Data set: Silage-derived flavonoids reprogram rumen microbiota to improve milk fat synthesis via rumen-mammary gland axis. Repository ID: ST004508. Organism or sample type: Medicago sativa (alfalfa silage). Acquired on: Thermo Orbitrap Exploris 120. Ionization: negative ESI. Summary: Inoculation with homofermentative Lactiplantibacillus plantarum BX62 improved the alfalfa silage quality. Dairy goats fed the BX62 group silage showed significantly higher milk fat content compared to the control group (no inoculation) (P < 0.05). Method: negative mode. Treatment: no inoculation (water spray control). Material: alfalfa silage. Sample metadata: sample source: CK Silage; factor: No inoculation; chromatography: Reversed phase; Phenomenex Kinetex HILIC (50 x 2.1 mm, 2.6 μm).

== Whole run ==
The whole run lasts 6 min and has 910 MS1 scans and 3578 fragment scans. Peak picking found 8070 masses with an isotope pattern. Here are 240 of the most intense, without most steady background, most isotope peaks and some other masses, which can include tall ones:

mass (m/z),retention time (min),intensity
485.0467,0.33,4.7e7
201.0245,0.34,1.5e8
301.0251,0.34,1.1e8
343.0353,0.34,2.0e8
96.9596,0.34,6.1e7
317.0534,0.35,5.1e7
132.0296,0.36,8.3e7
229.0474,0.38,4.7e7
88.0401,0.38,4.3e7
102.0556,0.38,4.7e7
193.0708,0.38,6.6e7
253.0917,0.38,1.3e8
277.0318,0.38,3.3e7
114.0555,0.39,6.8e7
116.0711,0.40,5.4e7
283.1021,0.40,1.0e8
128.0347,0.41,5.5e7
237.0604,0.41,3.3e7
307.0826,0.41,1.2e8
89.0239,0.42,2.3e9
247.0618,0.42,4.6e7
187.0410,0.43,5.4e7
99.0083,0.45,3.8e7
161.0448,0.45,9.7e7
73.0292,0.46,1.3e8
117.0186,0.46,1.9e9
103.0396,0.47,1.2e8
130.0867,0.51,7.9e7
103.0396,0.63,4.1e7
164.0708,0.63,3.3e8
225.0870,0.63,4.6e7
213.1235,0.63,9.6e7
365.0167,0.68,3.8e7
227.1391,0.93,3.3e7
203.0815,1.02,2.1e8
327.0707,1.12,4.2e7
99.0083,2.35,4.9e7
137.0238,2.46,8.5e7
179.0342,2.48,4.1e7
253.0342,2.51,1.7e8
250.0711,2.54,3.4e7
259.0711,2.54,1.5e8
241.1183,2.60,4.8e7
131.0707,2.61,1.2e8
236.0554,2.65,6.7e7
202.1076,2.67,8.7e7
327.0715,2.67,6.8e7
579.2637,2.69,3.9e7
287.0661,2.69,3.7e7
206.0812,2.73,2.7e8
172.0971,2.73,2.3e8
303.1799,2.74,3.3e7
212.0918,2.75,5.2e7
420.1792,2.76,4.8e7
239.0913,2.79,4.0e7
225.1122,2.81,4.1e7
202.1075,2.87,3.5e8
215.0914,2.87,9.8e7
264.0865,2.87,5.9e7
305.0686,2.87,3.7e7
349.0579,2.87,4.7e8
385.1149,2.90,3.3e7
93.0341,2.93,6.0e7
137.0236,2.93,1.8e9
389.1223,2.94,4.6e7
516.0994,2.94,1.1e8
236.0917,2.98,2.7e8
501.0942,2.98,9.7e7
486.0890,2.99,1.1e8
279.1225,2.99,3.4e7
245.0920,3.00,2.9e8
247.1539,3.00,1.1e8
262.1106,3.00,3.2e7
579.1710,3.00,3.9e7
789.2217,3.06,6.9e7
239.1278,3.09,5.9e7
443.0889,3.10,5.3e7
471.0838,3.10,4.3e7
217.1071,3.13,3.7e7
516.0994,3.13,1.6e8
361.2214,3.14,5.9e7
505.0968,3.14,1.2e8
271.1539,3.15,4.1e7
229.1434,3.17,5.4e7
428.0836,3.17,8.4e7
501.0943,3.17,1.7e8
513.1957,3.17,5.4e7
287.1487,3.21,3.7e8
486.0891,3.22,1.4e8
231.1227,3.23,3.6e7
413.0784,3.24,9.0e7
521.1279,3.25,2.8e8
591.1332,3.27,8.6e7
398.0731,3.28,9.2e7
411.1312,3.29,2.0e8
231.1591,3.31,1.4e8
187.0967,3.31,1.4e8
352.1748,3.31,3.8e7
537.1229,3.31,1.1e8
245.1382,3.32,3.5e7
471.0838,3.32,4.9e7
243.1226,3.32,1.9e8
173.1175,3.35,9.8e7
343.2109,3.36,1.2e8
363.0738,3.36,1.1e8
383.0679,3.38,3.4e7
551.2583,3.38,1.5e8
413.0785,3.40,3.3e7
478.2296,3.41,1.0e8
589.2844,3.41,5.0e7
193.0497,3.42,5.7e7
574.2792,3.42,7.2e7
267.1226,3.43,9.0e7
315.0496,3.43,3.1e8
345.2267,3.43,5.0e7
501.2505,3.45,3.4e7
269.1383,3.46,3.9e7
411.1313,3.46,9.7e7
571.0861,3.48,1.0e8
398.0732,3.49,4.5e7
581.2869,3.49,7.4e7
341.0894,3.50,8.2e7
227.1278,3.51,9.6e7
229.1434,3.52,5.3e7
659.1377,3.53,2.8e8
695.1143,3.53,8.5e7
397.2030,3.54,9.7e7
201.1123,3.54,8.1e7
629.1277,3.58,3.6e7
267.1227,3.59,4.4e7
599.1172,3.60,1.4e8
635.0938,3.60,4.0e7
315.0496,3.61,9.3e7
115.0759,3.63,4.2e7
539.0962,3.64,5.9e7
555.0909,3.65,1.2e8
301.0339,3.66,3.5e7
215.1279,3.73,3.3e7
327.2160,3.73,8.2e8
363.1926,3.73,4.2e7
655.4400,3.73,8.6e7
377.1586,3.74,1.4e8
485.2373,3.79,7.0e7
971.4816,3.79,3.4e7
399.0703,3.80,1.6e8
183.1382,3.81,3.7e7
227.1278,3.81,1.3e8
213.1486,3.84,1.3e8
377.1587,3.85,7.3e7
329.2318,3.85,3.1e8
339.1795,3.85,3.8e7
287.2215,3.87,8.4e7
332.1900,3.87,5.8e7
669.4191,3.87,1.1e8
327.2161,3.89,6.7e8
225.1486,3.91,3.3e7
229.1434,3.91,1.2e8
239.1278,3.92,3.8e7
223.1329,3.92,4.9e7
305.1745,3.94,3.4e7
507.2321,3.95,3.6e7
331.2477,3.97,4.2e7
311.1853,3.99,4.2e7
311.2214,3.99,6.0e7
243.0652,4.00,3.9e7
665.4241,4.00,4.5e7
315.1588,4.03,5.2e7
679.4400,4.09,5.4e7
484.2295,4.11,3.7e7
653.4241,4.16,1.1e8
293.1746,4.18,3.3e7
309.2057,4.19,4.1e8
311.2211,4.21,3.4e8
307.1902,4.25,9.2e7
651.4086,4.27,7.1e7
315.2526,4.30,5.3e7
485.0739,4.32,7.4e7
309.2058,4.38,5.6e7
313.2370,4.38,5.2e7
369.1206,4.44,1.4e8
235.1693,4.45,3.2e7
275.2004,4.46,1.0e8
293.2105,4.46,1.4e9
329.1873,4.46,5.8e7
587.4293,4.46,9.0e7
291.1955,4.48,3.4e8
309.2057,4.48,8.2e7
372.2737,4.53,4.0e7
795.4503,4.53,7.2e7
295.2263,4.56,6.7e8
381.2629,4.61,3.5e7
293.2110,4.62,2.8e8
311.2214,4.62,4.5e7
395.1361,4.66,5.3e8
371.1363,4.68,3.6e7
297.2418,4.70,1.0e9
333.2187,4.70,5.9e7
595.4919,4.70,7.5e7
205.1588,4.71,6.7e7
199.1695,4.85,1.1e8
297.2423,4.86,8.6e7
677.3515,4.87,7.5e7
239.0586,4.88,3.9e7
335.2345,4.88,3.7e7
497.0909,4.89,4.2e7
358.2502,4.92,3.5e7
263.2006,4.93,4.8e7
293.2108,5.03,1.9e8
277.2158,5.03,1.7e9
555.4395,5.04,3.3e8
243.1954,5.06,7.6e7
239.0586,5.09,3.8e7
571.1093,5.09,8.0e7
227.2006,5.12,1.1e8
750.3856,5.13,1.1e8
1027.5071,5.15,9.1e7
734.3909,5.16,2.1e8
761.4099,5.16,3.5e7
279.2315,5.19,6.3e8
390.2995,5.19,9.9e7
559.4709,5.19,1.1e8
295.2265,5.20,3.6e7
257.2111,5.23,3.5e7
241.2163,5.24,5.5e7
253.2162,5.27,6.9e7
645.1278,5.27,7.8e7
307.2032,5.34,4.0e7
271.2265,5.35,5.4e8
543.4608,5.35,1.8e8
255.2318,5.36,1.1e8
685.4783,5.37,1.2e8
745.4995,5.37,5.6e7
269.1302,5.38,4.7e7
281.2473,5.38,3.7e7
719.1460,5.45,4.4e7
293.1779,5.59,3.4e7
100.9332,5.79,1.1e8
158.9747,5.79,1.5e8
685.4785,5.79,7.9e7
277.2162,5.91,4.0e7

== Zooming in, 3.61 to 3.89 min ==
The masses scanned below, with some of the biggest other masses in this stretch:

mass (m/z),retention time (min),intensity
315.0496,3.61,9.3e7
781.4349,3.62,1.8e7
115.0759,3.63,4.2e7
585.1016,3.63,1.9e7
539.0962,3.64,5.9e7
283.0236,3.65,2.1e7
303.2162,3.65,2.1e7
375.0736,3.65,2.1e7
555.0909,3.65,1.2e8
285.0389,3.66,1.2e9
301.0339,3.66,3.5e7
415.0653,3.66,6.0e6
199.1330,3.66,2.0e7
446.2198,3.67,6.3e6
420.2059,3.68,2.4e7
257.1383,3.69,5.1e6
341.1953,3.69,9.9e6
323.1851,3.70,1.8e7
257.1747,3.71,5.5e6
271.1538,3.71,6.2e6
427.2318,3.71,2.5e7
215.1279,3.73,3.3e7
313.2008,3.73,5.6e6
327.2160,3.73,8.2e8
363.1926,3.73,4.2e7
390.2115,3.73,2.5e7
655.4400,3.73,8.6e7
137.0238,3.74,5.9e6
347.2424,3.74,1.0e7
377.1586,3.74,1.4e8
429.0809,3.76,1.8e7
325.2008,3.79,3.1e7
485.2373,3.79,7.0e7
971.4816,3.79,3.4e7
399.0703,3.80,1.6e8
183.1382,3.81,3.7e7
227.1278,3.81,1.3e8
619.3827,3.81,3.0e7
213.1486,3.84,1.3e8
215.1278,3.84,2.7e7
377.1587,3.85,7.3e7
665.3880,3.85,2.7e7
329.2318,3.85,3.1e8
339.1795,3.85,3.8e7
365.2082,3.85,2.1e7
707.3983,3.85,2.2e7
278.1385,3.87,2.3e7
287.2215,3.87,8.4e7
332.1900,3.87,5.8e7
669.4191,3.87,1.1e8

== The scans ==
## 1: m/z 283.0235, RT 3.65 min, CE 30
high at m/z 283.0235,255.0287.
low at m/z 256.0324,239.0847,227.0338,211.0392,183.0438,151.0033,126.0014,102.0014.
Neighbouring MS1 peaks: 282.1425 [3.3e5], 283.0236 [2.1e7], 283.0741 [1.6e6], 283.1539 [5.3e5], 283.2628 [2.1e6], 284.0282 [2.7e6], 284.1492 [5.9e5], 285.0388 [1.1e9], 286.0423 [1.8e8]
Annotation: C15H7O6-; most likely C15H8O6 as [M-H]-. No structure assigned. Confidence 0.99.
Peaks: 211.0392 C13H7O3- (loss of C2O3) | 283.0235 C15H7O6- (precursor)

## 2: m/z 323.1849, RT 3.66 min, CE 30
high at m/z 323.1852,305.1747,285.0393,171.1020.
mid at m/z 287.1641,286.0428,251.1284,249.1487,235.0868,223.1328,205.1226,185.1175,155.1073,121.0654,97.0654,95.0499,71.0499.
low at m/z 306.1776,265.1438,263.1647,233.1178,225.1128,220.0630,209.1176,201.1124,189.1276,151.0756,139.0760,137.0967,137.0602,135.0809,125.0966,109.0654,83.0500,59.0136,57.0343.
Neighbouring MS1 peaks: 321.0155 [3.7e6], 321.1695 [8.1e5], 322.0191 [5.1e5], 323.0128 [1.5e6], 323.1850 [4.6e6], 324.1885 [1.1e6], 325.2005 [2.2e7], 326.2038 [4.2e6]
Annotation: Composition C18H27O5-; not identified further. Confidence 1.00.
Peaks: 57.0343 C3H5O- | 59.0136 C2H3O2- | 71.0499 C4H7O- | 83.0500 C5H7O- | 95.0499 C6H7O- | 97.0654 C6H9O- | 109.0654 C7H9O- | 121.0654 C8H9O- | 125.0966 C8H13O- | 135.0809 C9H11O- | 137.0602 C8H9O2- | 137.0967 C9H13O- | 139.0760 C8H11O2- | 151.0756 C9H11O2- | 155.1073 C9H15O2- | 171.1020 C9H15O3- | 185.1175 C10H17O3- | 189.1276 C13H17O- | 201.1124 C10H17O4- | 205.1226 C13H17O2- | 209.1176 C12H17O3- | 223.1328 C13H19O3- | 225.1128 C12H17O4- (loss of C6H10O) | 233.1178 C14H17O3- (loss of C4H10O2) | 249.1487 C15H21O3- (loss of C3H6O2) | 251.1284 C14H19O4- (loss of C4H8O) | 263.1647 C16H23O3- (loss of C2H4O2) | 265.1438 C15H21O4- (loss of C3H6O) | 287.1641 C18H23O3- (loss of 2 H2O) | 305.1747 C18H25O4- (loss of H2O) | 323.1852 C18H27O5- (precursor)

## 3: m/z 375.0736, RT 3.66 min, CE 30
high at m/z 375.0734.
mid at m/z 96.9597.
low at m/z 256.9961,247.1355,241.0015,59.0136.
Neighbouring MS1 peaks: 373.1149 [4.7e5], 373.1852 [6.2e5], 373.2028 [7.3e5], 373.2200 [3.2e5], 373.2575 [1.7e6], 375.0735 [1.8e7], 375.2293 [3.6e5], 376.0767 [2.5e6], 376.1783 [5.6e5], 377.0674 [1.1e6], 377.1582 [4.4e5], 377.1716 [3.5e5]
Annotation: Tentative composition C15H19O9S-. Confidence 0.73.
Peaks: 96.9597 HO4S- | 256.9961 C6H9O9S- | 375.0734 C15H19O9S- (precursor)

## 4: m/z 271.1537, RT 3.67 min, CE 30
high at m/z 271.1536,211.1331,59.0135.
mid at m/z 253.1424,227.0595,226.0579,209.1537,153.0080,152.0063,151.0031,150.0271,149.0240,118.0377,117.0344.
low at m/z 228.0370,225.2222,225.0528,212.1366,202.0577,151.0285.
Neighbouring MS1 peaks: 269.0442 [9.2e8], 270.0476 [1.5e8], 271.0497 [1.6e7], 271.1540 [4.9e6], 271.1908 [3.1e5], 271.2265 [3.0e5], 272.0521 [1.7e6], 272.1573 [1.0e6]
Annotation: Composition C14H23O5-; not identified further. Confidence 0.99.
Peaks: 59.0135 C2H3O2- | 117.0344 C8H5O- | 149.0240 C8H5O3- | 209.1537 C13H21O2- (loss of CH2O3) | 211.1331 C12H19O3- (loss of C2H4O2) | 271.1536 C14H23O5- (precursor)

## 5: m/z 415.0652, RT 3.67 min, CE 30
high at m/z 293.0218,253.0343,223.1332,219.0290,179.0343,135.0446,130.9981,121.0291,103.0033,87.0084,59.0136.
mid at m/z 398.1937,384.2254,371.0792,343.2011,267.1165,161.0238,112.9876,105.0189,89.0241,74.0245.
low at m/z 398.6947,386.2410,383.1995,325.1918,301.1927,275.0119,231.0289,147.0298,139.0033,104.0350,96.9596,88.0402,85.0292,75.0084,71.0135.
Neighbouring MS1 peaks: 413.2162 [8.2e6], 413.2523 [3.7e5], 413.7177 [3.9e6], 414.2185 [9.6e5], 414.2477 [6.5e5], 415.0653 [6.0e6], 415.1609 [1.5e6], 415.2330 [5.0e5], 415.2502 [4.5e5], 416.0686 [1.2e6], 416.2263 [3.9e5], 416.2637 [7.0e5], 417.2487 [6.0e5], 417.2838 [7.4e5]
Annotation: C20H15O10-; most likely C20H16O10 as [M-H]-. No structure assigned. Confidence 0.97.
Peaks: 59.0136 C2H3O2- | 71.0135 C3H3O2- | 75.0084 C2H3O3- | 85.0292 C4H5O2- | 87.0084 C3H3O3- | 89.0241 C3H5O3- | 103.0033 C3H3O4- | 105.0189 C3H5O4- | 112.9876 C4HO4- | 121.0291 C7H5O2- | 130.9981 C4H3O5- | 135.0446 C8H7O2- | 147.0298 C5H7O5- | 161.0238 C9H5O3- | 179.0343 C9H7O4- | 219.0290 C11H7O5- | 231.0289 C12H7O5- | 253.0343 C11H9O7-
Possible structures for C20H16O10 [M-H]- (probability): O=C(C=Cc1ccc(O)c(O)c1)OC(C(=O)O)C(OC(=O)c1ccccc1)C(=O)O (in silico) (20%) | not listed (80%)

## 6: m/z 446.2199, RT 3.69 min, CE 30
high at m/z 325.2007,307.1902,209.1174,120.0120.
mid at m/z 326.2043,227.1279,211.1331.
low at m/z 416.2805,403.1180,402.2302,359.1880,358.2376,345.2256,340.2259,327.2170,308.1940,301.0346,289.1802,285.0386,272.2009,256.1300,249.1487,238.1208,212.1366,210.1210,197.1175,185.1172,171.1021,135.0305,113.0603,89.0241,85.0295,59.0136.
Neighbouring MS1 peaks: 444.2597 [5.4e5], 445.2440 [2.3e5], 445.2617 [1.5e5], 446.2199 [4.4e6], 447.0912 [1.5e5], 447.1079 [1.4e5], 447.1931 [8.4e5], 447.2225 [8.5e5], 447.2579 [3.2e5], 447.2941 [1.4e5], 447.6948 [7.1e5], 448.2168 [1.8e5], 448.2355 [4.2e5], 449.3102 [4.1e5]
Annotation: C21H36NO7S-; most likely C21H37NO7S as [M-H]-. No structure assigned. Confidence 0.99.
Peaks: 59.0136 C2H3O2- | 113.0603 C6H9O2- | 120.0120 C3H6NO2S- | 171.1021 C9H15O3- | 197.1175 C11H17O3- | 209.1174 C12H17O3- | 211.1331 C12H19O3- | 227.1279 C12H19O4- | 289.1802 C18H25O3- | 307.1902 C18H27O4- | 325.2007 C18H29O5- | 327.2170 C18H31O5- | 359.1880 C18H31O5S- (loss of C3H5NO2) | 402.2302 C20H36NO5S- (loss of CO2)

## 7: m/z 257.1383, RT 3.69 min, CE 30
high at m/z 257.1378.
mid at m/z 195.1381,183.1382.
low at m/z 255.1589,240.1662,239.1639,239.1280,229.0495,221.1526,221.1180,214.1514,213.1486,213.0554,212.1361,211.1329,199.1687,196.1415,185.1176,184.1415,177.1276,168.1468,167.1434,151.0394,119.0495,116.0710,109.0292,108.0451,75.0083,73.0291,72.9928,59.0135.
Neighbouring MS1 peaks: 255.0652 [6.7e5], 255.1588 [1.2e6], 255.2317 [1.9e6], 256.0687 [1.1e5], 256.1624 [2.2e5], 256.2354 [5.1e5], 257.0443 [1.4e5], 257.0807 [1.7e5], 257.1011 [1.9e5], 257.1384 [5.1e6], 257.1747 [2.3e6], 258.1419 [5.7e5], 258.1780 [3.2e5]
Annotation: Composition C13H21O5-; not identified further. Confidence 1.00.
Peaks: 59.0135 C2H3O2- | 72.9928 C2HO3- | 73.0291 C3H5O2- | 167.1434 C11H19O- (loss of C2H2O4) | 177.1276 C12H17O- (loss of CH4O4) | 183.1382 C11H19O2- (loss of C2H2O3) | 195.1381 C12H19O2- (loss of CH2O3) | 211.1329 C12H19O3- (loss of CH2O2) | 213.1486 C12H21O3- (loss of CO2) | 221.1180 C13H17O3- (loss of 2 H2O) | 239.1280 C13H19O4- (loss of H2O) | 257.1378 C13H21O5- (precursor)

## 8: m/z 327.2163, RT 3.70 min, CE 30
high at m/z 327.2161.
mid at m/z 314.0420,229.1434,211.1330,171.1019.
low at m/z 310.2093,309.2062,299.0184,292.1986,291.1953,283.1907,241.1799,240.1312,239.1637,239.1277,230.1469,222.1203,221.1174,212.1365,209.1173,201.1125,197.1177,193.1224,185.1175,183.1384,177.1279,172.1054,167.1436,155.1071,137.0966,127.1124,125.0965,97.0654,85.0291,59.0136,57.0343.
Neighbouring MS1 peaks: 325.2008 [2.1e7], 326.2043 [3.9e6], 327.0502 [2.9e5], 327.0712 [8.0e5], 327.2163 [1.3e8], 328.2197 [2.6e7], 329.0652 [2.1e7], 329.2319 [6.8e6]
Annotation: C18H32O5, [M-H]-: FA 18:2;O3 or an isomer (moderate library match). The places of the oxygens and of any double bond are not determined. Compound class: fatty acid.
Peaks: 57.0343 C3H5O- | 85.0291 C4H5O2- | 97.0654 C6H9O- | 127.1124 C8H15O- | 155.1071 C9H15O2- | 167.1436 C11H19O- | 171.1019 C9H15O3- | 177.1279 C12H17O- | 183.1384 C11H19O2- | 185.1175 C10H17O3- | 193.1224 C12H17O2- | 197.1177 C11H17O3- | 209.1173 C12H17O3- | 211.1330 C12H19O3- | 229.1434 C12H21O4- (loss of C6H10O) | 239.1277 C13H19O4- (loss of C5H12O) | 291.1953 C18H27O3- (loss of 2 H2O) | 309.2062 C18H29O4- (loss of H2O) | 327.2161 C18H31O5- (precursor)

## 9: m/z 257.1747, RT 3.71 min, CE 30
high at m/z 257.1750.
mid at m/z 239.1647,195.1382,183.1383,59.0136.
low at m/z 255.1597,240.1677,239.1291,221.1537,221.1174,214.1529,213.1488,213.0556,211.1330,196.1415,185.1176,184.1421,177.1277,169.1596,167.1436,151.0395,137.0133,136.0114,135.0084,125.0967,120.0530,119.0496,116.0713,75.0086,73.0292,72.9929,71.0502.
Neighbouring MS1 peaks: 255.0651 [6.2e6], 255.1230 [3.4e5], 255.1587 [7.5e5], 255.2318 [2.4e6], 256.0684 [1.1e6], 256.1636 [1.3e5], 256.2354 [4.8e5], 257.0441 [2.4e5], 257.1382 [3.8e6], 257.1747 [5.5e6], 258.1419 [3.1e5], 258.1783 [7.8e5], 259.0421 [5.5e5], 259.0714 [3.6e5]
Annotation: Composition C14H25O4-; not identified further. Confidence 1.00. Likely class: Fatty Acyls.
Peaks: 59.0136 C2H3O2- | 72.9929 C2HO3- | 73.0292 C3H5O2- | 119.0496 C8H7O- | 167.1436 C11H19O- (loss of C3H6O3) | 169.1596 C11H21O- (loss of C3H4O3) | 177.1277 C12H17O- | 183.1383 C11H19O2- (loss of C3H6O2) | 195.1382 C12H19O2- (loss of C2H6O2) | 211.1330 C12H19O3- (loss of C2H6O) | 213.1488 C12H21O3- (loss of C2H4O) | 221.1537 C14H21O2- (loss of 2 H2O) | 239.1647 C14H23O3- (loss of H2O) | 257.1750 C14H25O4- (precursor)

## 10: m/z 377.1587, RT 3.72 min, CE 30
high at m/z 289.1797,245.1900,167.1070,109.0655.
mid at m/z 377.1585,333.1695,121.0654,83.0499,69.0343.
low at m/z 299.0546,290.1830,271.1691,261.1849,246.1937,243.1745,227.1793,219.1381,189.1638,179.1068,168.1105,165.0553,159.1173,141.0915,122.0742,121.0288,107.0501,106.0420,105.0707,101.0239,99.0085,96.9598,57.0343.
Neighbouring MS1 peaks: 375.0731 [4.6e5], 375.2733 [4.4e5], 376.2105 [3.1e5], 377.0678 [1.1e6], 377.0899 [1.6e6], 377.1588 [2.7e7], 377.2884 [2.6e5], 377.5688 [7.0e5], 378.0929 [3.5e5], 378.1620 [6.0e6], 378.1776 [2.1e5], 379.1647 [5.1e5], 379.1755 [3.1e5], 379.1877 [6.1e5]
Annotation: C20H25O7-; most likely C20H26O7 as [M-H]-. No structure assigned. Confidence 0.99.
Peaks: 69.0343 C4H5O- | 83.0499 C5H7O- | 105.0707 C8H9- | 109.0655 C7H9O- | 121.0654 C8H9O- | 141.0915 C8H13O2- | 167.1070 C10H15O2- | 227.1793 C17H23- | 245.1900 C17H25O- | 271.1691 C18H23O2- | 289.1797 C18H25O3- (loss of C2O4) | 333.1695 C19H25O5- (loss of CO2) | 377.1585 C20H25O7- (precursor)

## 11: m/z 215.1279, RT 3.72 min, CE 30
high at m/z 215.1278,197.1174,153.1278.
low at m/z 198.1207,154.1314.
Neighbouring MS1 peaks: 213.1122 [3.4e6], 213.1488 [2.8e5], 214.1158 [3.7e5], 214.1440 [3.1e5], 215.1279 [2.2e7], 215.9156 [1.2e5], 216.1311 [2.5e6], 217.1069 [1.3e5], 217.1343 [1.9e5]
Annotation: Composition C11H19O4-; not identified further. Confidence 1.00. Likely class: Fatty Acyls.
Peaks: 153.1278 C10H17O- (loss of CH2O3) | 197.1174 C11H17O3- (loss of H2O) | 215.1278 C11H19O4- (precursor)

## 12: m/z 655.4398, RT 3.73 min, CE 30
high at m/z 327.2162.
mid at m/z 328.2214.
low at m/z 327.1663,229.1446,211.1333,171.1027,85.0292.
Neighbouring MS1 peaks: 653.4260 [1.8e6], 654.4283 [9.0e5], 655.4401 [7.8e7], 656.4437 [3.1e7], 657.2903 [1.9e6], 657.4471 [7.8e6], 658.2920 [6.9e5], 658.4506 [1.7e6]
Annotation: Elutes with scan 8, and together they fit one molecule, C18H32O5, as [M-H]- there and [2M-H]- here. That would make the ion C36H63O10-.
Peaks: 171.1027 C9H15O3- | 211.1333 C12H19O3- | 327.2162 C18H31O5-

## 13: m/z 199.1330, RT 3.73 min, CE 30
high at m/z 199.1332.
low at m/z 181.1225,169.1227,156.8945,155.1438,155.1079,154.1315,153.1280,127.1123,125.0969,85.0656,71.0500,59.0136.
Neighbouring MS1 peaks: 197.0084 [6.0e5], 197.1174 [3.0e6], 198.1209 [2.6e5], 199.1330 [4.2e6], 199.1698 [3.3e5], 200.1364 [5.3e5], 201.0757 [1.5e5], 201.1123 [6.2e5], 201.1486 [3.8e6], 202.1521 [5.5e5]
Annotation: Composition C11H19O3-; not identified further. Confidence 1.00.
Peaks: 59.0136 C2H3O2- | 71.0500 C4H7O- | 85.0656 C5H9O- | 125.0969 C8H13O- (loss of C3H6O2) | 127.1123 C8H15O- (loss of C3H4O2) | 153.1280 C10H17O- (loss of CH2O2) | 155.1079 C9H15O2- (loss of C2H4O) | 155.1438 C10H19O- (loss of CO2) | 169.1227 C10H17O2- (loss of CH2O) | 181.1225 C11H17O2- (loss of H2O) | 199.1332 C11H19O3- (precursor)

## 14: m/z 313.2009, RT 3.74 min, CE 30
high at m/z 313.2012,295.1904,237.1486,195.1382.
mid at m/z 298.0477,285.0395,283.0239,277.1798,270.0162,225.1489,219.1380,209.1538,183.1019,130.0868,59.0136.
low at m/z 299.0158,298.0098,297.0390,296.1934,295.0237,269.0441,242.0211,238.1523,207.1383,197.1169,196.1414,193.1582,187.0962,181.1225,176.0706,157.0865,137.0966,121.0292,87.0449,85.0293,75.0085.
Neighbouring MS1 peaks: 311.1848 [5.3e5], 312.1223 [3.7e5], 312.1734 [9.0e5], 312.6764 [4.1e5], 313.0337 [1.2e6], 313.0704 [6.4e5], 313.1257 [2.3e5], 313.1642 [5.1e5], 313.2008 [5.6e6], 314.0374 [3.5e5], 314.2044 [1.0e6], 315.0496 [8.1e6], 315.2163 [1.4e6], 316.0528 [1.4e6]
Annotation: C17H29O5-; most likely C17H30O5 as [M-H]-. No structure assigned. Confidence 0.78.
Peaks: 59.0136 C2H3O2- | 75.0085 C2H3O3- | 85.0293 C4H5O2- | 87.0449 C4H7O2- | 121.0292 C7H5O2- | 137.0966 C9H13O- | 157.0865 C8H13O3- | 181.1225 C11H17O2- | 183.1019 C10H15O3- | 193.1582 C13H21O- | 195.1382 C12H19O2- | 197.1169 C11H17O3- | 207.1383 C13H19O2- | 209.1538 C13H21O2- | 219.1380 C14H19O2- | 225.1489 C13H21O3- (loss of C4H8O2) | 237.1486 C14H21O3- (loss of C3H8O2) | 277.1798 C17H25O3- (loss of 2 H2O) | 295.1904 C17H27O4- (loss of H2O) | 313.2012 C17H29O5- (precursor)

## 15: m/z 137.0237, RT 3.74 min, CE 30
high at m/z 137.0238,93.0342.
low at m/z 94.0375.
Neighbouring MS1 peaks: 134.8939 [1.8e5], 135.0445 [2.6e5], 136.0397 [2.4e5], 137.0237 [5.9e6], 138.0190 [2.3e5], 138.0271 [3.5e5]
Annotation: C7H5O3-; most likely C7H6O3 as [M-H]-. No structure assigned. Confidence 0.99.
Peaks: 93.0342 C6H5O- (loss of CO2) | 137.0238 C7H5O3- (precursor)
Possible structures for C7H6O3 [M-H]- (probability): 4-Hydroxybenzoic acid, O=C(O)c1ccc(O)cc1 (24%) | Salicylic acid, O=C(O)c1ccccc1O (15%) | 3-oxocyclohexa-1,4-diene-1-carboxylic acid, O=C1C=CCC(C(=O)O)=C1 (3%) | not listed (58%)

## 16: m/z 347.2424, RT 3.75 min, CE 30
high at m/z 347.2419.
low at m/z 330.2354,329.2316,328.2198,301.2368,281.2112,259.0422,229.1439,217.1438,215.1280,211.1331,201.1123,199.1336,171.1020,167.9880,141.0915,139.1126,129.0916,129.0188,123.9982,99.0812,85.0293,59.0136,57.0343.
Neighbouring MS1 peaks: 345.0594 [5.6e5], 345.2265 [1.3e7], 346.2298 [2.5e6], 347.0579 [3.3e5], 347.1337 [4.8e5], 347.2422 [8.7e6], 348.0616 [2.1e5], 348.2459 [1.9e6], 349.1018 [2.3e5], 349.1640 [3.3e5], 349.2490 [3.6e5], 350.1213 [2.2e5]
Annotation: Composition C18H35O6-; not identified further. Confidence 1.00. Likely class: Fatty Acyls.
Peaks: 57.0343 C3H5O- | 59.0136 C2H3O2- | 85.0293 C4H5O2- | 99.0812 C6H11O- | 129.0188 C5H5O4- | 129.0916 C7H13O2- | 139.1126 C9H15O- | 141.0915 C8H13O2- | 171.1020 C9H15O3- | 199.1336 C11H19O3- | 201.1123 C10H17O4- | 215.1280 C11H19O4- | 217.1438 C11H21O4- | 229.1439 C12H21O4- | 281.2112 C17H29O3- | 301.2368 C17H33O4- (loss of CH2O2) | 329.2316 C18H33O5- (loss of H2O) | 347.2419 C18H35O6- (precursor)

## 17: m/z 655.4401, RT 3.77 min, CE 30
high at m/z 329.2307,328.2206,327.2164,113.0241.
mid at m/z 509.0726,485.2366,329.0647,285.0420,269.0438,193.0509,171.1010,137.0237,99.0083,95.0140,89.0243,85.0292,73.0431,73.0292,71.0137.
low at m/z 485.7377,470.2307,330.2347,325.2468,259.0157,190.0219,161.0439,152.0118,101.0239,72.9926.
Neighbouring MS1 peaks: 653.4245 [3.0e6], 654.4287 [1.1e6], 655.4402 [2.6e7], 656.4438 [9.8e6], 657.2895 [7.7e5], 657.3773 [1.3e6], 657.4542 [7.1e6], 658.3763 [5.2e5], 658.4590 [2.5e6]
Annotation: Comes out with scan 8, and together they fit one molecule, C18H32O5, as [M-H]- there and [2M-H]- here. The ion is then C36H63O10-.
Peaks: 71.0137 C3H3O2- | 72.9926 C2HO3- | 73.0292 C3H5O2- | 85.0292 C4H5O2- | 89.0243 C3H5O3- | 95.0140 C5H3O2- | 99.0083 C4H3O3- | 101.0239 C4H5O3- | 113.0241 C5H5O3- | 137.0237 C7H5O3- | 171.1010 C9H15O3- | 269.0438 C15H9O5- | 327.2164 C18H31O5- | 485.2366 C24H37O10-

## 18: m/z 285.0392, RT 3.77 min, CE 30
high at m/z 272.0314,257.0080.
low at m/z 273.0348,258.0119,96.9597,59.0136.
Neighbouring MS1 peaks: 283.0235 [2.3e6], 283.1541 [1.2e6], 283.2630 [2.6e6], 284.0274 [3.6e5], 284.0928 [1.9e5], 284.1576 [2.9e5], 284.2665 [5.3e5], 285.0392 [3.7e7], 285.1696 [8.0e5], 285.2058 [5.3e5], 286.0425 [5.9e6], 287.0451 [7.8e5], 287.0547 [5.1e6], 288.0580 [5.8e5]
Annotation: Composition C15H9O6-; not identified further. Confidence 0.94.
Peaks: 272.0314 C14H8O6-•

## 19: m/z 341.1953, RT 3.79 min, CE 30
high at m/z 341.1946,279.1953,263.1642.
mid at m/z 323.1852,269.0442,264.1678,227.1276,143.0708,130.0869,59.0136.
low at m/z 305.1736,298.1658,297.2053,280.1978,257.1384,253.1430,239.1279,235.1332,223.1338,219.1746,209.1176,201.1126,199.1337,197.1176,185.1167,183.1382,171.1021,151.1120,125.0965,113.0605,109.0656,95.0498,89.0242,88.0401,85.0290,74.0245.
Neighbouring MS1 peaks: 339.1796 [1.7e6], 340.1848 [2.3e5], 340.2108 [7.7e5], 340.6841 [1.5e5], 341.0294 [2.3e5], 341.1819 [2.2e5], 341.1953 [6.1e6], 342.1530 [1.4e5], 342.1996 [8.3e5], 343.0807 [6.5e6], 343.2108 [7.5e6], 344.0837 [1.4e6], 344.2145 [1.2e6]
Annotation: C18H29O6-; most likely C18H30O6 as [M-H]-. No structure assigned. Confidence 0.95.
Peaks: 59.0136 C2H3O2- | 89.0242 C3H5O3- | 95.0498 C6H7O- | 113.0605 C6H9O2- | 143.0708 C7H11O3- | 151.1120 C10H15O- | 171.1021 C9H15O3- | 183.1382 C11H19O2- | 197.1176 C11H17O3- | 209.1176 C12H17O3- | 223.1338 C13H19O3- | 227.1276 C12H19O4- | 235.1332 C14H19O3- | 253.1430 C14H21O4- (loss of C4H8O2) | 263.1642 C16H23O3- (loss of C2H6O3) | 279.1953 C17H27O3- (loss of CH2O3) | 297.2053 C17H29O4- (loss of CO2) | 305.1736 C18H25O4- (loss of 2 H2O) | 323.1852 C18H27O5- (loss of H2O) | 341.1946 C18H29O6- (precursor)

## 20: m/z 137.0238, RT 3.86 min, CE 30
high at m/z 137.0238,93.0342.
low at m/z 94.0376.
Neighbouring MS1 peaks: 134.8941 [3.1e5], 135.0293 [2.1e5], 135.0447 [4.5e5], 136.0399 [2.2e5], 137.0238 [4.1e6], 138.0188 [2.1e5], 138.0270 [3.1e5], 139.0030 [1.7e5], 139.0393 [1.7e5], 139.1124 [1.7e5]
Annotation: C7H5O3-; most likely C7H6O3 as [M-H]-. No structure assigned. Confidence 0.99.
Peaks: 93.0342 C6H5O- (loss of CO2) | 137.0238 C7H5O3- (precursor)
Possible structures for C7H6O3 [M-H]- (probability): 4-Hydroxybenzoic acid, O=C(O)c1ccc(O)cc1 (12%) | Salicylic acid, O=C(O)c1ccccc1O (12%) | 3-oxocyclohexa-1,4-diene-1-carboxylic acid, O=C1C=CCC(C(=O)O)=C1 (3%) | not listed (73%)

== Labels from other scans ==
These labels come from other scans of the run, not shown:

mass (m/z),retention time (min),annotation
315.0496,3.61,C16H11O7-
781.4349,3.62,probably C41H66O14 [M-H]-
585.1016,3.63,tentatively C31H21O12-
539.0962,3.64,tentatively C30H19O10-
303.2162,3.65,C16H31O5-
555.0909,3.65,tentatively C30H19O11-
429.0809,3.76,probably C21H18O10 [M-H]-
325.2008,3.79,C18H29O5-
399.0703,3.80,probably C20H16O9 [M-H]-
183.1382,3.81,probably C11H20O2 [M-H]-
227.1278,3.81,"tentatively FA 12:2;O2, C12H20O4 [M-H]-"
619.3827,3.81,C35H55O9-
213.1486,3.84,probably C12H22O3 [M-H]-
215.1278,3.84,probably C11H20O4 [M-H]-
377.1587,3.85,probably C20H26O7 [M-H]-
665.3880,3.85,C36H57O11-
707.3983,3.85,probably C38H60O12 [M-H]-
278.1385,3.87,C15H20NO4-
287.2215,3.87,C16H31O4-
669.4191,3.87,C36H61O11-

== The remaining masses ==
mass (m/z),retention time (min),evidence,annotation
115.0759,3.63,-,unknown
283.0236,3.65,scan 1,probably C15H8O6 [M-H]-
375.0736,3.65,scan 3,tentatively C15H19O9S-
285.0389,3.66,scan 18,C15H9O6-
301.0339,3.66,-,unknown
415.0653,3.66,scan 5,probably C20H16O10 [M-H]-
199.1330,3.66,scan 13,C11H19O3-
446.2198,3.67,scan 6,probably C21H37NO7S [M-H]-
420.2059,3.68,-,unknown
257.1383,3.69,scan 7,C13H21O5-
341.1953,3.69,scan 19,probably C18H30O6 [M-H]-
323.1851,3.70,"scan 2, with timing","C18H27O5-, probably an in-source fragment of the molecule that gives 341.1953 (C18H30O6)"
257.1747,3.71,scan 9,C14H25O4-
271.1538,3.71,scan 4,C14H23O5-
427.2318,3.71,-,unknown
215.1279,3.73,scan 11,C11H19O4-
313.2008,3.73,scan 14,probably C17H30O5 [M-H]-
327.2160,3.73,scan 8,"tentatively FA 18:2;O3 or an isomer, C18H32O5 [M-H]-"
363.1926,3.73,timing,probably [M+Cl]- of the molecule that gives 327.2160 (tentatively FA 18:2;O3 or an isomer)
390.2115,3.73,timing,probably [M+NO3]- of the molecule that gives 327.2160 (tentatively FA 18:2;O3 or an isomer)
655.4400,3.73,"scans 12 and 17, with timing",probably [2M-H]- of the molecule that gives 327.2160 (tentatively FA 18:2;O3 or an isomer)
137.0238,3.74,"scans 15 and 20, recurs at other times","probably C7H6O3 [M-H]- (perhaps background, or a peak's tail)"
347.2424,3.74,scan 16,C18H35O6-
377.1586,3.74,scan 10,probably C20H26O7 [M-H]-
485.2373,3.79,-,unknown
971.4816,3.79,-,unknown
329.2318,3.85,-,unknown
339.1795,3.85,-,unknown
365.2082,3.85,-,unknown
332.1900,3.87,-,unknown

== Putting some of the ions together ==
- At 3.69 min, 2 masses probably come from one molecule, C18H30O6: 341.1953 [M-H]- and 323.1851 fragment.
- At 3.73 min, 4 masses probably come from one molecule, tentatively FA 18:2;O3 or an isomer (C18H32O5): 327.2160 [M-H]-, 363.1926 [M+Cl]-, 390.2115 [M+NO3]- and 655.4400 [2M-H]-.